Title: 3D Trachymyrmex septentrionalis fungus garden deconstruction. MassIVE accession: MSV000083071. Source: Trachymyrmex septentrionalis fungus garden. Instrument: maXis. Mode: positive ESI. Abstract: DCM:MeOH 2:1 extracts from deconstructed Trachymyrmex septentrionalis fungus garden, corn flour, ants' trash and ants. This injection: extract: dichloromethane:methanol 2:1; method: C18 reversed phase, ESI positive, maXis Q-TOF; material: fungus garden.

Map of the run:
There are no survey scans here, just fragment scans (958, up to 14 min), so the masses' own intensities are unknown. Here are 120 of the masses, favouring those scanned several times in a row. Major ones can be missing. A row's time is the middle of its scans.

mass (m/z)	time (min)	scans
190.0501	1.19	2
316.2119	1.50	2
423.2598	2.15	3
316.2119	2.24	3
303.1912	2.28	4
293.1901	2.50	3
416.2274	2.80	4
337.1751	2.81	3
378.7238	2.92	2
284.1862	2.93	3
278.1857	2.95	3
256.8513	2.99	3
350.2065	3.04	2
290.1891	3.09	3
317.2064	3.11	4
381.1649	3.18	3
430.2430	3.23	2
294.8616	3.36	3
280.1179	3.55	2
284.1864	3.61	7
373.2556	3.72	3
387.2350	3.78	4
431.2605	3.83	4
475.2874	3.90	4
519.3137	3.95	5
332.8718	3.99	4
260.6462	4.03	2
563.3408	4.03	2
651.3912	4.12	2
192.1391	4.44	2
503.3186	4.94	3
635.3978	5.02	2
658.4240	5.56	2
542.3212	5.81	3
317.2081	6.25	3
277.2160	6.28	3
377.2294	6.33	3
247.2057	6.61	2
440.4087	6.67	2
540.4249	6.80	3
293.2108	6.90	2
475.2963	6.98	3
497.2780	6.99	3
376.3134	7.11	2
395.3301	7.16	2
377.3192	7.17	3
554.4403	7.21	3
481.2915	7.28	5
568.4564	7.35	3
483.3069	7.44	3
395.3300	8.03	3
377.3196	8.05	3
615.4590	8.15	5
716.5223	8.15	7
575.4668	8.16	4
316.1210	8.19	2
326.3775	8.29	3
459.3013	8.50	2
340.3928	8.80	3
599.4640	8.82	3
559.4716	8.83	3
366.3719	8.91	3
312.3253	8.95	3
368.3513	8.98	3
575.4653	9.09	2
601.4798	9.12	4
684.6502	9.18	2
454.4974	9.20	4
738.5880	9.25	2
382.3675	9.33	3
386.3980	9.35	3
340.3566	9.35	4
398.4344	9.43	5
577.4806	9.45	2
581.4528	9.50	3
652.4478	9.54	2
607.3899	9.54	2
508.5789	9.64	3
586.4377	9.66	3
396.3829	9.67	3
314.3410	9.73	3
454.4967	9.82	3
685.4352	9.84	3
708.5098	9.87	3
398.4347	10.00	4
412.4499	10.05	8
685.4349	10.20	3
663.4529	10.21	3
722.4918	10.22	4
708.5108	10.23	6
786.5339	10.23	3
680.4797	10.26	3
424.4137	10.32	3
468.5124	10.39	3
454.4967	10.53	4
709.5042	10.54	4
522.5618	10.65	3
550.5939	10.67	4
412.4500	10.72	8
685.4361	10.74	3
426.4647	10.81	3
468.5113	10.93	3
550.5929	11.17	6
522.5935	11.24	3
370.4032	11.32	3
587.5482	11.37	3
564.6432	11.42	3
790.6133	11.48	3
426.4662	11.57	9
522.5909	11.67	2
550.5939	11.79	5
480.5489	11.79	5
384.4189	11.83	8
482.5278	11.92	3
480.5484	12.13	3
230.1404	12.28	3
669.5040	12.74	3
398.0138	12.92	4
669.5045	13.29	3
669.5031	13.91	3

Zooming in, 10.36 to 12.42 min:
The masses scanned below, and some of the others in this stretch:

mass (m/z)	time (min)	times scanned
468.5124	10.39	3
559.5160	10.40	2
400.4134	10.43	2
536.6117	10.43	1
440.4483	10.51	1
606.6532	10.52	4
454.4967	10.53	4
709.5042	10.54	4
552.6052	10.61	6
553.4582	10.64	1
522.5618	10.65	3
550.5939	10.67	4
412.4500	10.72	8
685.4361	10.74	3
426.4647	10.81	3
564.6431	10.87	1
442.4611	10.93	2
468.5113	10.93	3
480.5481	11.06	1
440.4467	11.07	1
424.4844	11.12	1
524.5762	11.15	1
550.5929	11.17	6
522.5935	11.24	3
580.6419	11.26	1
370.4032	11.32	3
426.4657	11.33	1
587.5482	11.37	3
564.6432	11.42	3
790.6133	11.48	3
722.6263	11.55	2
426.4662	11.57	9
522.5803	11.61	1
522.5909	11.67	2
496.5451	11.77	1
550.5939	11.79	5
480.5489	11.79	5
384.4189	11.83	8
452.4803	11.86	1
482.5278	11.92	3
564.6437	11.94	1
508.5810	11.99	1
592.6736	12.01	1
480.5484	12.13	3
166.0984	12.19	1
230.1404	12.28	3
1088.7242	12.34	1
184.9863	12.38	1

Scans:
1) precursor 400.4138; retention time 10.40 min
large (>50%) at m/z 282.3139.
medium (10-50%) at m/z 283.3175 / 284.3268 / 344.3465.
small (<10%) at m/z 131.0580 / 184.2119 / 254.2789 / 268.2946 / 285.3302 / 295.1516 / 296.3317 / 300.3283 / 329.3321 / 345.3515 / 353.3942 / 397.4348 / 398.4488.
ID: Ion formula probably C25H54NO2+. This scan alone may not settle the call.

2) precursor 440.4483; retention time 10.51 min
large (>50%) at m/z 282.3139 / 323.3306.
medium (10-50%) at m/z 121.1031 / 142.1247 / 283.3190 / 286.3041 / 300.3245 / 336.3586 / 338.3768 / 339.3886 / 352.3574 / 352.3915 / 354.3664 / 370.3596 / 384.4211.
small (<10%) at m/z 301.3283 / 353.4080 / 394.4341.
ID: Ion formula probably C28H58NO2+. This scan alone may not settle the call.

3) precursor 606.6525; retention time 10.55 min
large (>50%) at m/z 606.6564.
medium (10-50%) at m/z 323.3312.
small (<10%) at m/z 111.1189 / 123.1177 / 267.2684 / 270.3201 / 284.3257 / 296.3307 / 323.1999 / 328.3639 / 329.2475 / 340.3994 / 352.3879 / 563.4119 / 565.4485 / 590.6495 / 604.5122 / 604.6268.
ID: By mass alone: 123.1177 C9H15+.

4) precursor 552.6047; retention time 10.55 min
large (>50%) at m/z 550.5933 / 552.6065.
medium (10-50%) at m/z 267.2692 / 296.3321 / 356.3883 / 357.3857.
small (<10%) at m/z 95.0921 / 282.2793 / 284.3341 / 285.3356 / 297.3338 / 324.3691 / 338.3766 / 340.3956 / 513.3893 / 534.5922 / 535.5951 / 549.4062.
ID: Ion formula probably C37H78NO+.

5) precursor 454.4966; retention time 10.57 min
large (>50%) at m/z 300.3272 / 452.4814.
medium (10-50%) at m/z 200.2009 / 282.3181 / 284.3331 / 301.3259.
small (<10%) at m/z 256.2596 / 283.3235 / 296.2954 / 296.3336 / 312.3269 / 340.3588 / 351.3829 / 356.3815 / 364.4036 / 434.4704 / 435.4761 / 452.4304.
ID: Ion formula probably C30H64NO+.
Fragment ions:
340.3588 C22H46NO+
312.3269 C20H42NO+
300.3272 C19H42NO+
296.3336 C20H42N+
284.3331 C19H42N+
282.3181 C19H40N+
200.2009 C12H26NO+

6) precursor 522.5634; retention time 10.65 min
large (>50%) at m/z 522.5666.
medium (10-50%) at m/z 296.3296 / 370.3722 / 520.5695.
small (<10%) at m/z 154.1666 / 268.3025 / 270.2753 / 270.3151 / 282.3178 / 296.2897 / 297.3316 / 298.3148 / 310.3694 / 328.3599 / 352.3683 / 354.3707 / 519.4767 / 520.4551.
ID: Ion formula probably C35H72NO+. This scan alone may not settle the call.

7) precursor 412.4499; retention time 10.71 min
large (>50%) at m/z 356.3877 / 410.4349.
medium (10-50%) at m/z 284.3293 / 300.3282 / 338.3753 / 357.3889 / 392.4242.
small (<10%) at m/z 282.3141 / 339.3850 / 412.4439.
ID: Ion formula probably C27H58NO+. This scan alone may not settle the call.

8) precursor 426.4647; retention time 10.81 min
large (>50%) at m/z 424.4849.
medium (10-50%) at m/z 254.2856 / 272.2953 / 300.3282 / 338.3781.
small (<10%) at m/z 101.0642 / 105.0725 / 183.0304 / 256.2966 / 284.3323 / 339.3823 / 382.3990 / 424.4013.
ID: Ion formula probably C28H60NO+. This scan alone may not settle the call.

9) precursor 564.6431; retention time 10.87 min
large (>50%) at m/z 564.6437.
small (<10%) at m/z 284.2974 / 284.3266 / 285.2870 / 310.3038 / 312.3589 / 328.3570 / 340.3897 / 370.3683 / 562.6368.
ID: Ion formula probably C39H82N+. This scan alone may not settle the call.

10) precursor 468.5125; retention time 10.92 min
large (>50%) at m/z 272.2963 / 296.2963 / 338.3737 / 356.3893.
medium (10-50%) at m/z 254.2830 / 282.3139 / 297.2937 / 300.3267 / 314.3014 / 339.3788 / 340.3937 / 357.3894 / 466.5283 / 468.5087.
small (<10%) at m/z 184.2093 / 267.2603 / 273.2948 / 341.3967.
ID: Composition C31H66NO+; not identified further. This scan alone may not settle the call.

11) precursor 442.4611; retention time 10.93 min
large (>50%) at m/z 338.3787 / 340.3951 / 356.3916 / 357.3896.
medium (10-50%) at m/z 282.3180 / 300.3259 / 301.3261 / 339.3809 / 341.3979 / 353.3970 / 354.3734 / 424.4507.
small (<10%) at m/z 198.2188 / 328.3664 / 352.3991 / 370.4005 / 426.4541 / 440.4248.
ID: Neutral losses: H2O to 424.4507. Tentative formulas, best first: C28H60NO2+, score 0.92. If right, neutral C28H59NO2, [M+H]+. Under C28H60NO2+: assigned ions: 424.4507 C28H58NO+, 356.3916 C23H50NO+, 354.3734 C23H48NO+, 340.3951 C23H50N+, 338.3787 C23H48N+, 300.3259 C19H42NO+, 282.3180 C19H40N+.

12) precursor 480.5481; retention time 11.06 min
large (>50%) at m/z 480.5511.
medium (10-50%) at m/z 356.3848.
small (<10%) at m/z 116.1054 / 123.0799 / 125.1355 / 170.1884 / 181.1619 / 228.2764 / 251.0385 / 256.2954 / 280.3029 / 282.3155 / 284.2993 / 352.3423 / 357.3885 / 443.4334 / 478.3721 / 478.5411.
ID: Ion formula probably C33H70N+. This scan alone may not settle the call.

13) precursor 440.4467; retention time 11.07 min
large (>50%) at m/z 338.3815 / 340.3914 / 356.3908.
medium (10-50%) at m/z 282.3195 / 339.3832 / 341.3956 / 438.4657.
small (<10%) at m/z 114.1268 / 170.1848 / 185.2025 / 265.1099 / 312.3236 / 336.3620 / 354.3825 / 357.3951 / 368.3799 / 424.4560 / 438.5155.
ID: Ion formula probably C28H58NO2+. This scan alone may not settle the call.

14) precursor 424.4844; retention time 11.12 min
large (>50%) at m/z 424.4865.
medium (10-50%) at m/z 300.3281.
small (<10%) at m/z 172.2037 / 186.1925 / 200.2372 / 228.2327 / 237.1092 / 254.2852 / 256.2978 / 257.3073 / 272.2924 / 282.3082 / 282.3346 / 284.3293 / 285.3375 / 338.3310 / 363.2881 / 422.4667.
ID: Ion formula probably C29H62N+. This scan alone may not settle the call.

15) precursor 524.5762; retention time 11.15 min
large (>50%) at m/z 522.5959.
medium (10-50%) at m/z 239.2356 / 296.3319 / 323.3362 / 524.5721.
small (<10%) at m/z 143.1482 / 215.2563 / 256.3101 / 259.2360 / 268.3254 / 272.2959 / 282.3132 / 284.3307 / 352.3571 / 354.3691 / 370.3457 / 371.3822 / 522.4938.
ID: Ion formula probably C35H74NO+.

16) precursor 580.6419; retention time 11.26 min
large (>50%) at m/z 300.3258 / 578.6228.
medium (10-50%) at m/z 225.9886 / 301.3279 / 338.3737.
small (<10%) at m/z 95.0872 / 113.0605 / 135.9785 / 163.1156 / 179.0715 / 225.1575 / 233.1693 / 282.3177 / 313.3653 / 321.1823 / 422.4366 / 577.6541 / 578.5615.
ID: By mass alone: 113.0605 C6H9O2+. Tentative formulas, best first: C39H82NO+, score 0.16.

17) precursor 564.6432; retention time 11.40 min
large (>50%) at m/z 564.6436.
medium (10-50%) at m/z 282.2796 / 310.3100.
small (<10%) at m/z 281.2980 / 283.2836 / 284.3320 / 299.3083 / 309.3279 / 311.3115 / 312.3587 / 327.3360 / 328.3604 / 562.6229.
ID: Ion formula probably C39H82N+. This scan alone may not settle the call.

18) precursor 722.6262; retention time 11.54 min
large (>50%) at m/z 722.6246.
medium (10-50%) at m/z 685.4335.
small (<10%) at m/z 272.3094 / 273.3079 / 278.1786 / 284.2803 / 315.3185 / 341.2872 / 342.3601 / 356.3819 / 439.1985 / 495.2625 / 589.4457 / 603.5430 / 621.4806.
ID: Composition C42H85NNaO6+; not identified further. Another ion of the same compound would help confirm this.

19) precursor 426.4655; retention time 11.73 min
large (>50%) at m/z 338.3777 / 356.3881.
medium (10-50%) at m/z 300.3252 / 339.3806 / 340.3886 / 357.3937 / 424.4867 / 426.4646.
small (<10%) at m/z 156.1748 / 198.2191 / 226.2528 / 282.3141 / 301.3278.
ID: Ion formula probably C28H60NO+. This scan alone may not settle the call.
Fragment ions:
426.4646 precursor
356.3881 C23H50NO+ (loss of C5H10)
338.3777 C23H48N+ (loss of C5H12O)
300.3252 C19H42NO+
226.2528 C15H32N+
156.1748 C10H22N+

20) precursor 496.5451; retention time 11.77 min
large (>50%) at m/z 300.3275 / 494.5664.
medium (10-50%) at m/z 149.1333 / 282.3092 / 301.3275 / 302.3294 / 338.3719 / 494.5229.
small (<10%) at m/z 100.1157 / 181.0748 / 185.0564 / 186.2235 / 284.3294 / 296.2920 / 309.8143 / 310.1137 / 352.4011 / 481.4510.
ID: Composition C33H70NO+; not identified further. This scan alone may not settle the call.

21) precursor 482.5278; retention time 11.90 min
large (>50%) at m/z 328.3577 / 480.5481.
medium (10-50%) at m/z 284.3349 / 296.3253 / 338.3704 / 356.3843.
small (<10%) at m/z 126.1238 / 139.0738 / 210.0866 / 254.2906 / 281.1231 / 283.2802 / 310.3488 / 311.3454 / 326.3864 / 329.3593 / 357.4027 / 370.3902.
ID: Composition C32H68NO+; not identified further. This scan alone may not settle the call. Some main peaks are unassigned, so the spectrum may be mixed.

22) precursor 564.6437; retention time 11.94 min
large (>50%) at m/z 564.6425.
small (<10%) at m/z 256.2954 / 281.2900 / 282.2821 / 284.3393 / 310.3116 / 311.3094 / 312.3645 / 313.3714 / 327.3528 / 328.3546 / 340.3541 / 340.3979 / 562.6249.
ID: Ion formula probably C39H82N+. This scan alone may not settle the call.

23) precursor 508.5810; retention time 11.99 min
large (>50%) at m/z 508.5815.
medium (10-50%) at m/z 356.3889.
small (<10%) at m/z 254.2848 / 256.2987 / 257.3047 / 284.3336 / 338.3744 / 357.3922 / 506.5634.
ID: Ion formula probably C35H74N+. This scan alone may not settle the call.

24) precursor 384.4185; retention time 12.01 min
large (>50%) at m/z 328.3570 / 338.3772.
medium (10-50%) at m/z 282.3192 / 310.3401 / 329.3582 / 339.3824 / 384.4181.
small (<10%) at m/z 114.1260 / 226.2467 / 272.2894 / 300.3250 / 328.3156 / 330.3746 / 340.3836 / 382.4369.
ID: Composition C25H54NO+; not identified further. This scan alone may not settle the call.
Fragment ions:
384.4181 precursor
338.3772 C23H48N+ (loss of C2H6O)
328.3570 C21H46NO+ (loss of C4H8)

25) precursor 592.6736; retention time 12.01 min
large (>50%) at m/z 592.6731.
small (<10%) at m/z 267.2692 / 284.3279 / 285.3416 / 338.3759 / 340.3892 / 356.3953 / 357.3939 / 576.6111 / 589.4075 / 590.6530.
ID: Composition C41H86N+; not identified further. This scan alone may not settle the call.

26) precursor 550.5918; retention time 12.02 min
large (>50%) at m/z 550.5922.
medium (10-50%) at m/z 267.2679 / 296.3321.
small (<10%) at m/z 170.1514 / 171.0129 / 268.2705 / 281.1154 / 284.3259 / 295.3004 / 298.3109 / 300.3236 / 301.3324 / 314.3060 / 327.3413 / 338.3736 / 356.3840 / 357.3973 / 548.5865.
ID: Ion formula probably C37H76NO+.
Fragment ions:
550.5922 precursor
298.3109 C19H40NO+
296.3321 C20H42N+
295.3004 C20H39O+
267.2679 C18H35O+

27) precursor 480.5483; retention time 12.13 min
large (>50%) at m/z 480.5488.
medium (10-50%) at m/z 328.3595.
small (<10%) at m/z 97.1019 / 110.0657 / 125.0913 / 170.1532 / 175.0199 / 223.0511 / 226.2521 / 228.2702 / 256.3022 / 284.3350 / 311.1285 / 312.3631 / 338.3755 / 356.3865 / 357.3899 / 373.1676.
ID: Ion formula probably C33H70N+. This scan alone may not settle the call.

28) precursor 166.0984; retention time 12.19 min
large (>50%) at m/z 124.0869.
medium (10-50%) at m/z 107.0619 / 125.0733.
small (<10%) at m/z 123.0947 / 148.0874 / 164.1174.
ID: Ion formula probably C8H12N3O+. This scan alone may not settle the call.
Fragment ions:
148.0874 C8H10N3+ (loss of H2O)
124.0869 C6H10N3+ (loss of C2H2O)

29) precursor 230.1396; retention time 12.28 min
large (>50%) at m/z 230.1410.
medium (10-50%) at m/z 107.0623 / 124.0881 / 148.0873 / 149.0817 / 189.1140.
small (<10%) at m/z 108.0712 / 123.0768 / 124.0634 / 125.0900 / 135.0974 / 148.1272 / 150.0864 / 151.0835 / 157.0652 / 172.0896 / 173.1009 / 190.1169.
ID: Ion formula probably C12H16N5+. The call may need more than this one scan.
Fragment ions:
230.1410 precursor
189.1140 C10H13N4+ (loss of C2H3N)
149.0817 C7H9N4+ (loss of C5H7N)
148.0873 C8H10N3+ (loss of C4H6N2)
124.0881 C6H10N3+

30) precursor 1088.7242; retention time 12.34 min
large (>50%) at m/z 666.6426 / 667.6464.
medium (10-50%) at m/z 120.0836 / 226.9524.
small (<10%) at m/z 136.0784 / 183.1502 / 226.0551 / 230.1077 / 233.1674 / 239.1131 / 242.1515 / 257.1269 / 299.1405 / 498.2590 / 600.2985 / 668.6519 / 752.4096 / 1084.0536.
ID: Likely formula C54H106NO18P ([M+H]+, ion C54H107NO18P+).
Fragment ions:
666.6426 C42H84NO4+
600.2985 C22H51NO15P+
299.1405 C15H24O4P+
242.1515 C9H25NO4P+
239.1131 C9H19O7+
Ranked candidates for C54H106NO18P [M+H]+:
29% MIPC t18:0/24:0, CCCCCCCCCCCCCCCCCCCCCCC(O)C(=O)NC(COP(=O)(O)OC1C(O)C(O)C(O)C(O)C1OC1OC(CO)C(O)C(O)C1O)C(O)C(O)CCCCCCCCCCCCCC
17% MIPC t20:0/22:0, CCCCCCCCCCCCCCCCCCCCC(O)C(=O)NC(COP(=O)(O)OC1C(O)C(O)C(O)C(O)C1OC1OC(CO)C(O)C(O)C1O)C(O)C(O)CCCCCCCCCCCCCCCC
54% something else

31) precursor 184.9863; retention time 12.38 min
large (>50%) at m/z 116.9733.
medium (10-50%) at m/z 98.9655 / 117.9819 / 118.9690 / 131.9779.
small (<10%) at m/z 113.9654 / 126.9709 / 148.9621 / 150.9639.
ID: Reads as inorganic or metal-containing ion.

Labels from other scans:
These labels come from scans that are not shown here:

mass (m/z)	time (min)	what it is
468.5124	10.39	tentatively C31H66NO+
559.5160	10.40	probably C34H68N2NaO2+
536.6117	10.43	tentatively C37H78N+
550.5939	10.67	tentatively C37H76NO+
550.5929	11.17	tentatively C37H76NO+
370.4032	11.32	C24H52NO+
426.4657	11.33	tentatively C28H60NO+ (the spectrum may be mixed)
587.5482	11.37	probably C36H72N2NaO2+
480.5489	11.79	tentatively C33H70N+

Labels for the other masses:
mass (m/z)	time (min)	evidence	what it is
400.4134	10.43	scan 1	tentatively C25H54NO2+
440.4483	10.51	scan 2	tentatively C28H58NO2+
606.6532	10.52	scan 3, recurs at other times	unlabelled (perhaps background, or a peak's tail)
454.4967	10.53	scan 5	tentatively C30H64NO+
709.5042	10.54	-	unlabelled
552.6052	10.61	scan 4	tentatively C37H78NO+
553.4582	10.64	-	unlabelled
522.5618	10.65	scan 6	tentatively C35H72NO+
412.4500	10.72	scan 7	tentatively C27H58NO+
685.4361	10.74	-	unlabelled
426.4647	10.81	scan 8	tentatively C28H60NO+
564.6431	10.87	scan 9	tentatively C39H82N+
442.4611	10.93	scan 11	unlabelled
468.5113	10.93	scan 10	probably C31H66NO+
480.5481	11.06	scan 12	tentatively C33H70N+
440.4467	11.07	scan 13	tentatively C28H58NO2+
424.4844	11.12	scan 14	tentatively C29H62N+
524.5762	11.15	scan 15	tentatively C35H74NO+
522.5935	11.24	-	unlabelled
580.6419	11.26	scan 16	unlabelled
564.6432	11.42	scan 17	tentatively C39H82N+
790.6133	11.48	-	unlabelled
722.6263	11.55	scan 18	probably C42H85NNaO6+
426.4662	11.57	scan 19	tentatively C28H60NO+
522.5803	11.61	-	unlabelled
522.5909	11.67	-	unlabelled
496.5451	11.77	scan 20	probably C33H70NO+
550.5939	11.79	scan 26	tentatively C37H76NO+
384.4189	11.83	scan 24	probably C25H54NO+
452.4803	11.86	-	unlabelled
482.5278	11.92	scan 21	probably C32H68NO+ (the spectrum may be mixed)
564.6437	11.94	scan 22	tentatively C39H82N+
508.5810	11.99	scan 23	tentatively C35H74N+
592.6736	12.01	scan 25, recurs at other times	probably C41H86N+ (perhaps background, or a peak's tail)
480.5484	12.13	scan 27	tentatively C33H70N+
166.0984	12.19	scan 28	tentatively C8H12N3O+
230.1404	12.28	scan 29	tentatively C12H16N5+
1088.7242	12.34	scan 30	probably C54H106NO18P [M+H]+
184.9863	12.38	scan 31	probably an inorganic or metal-containing ion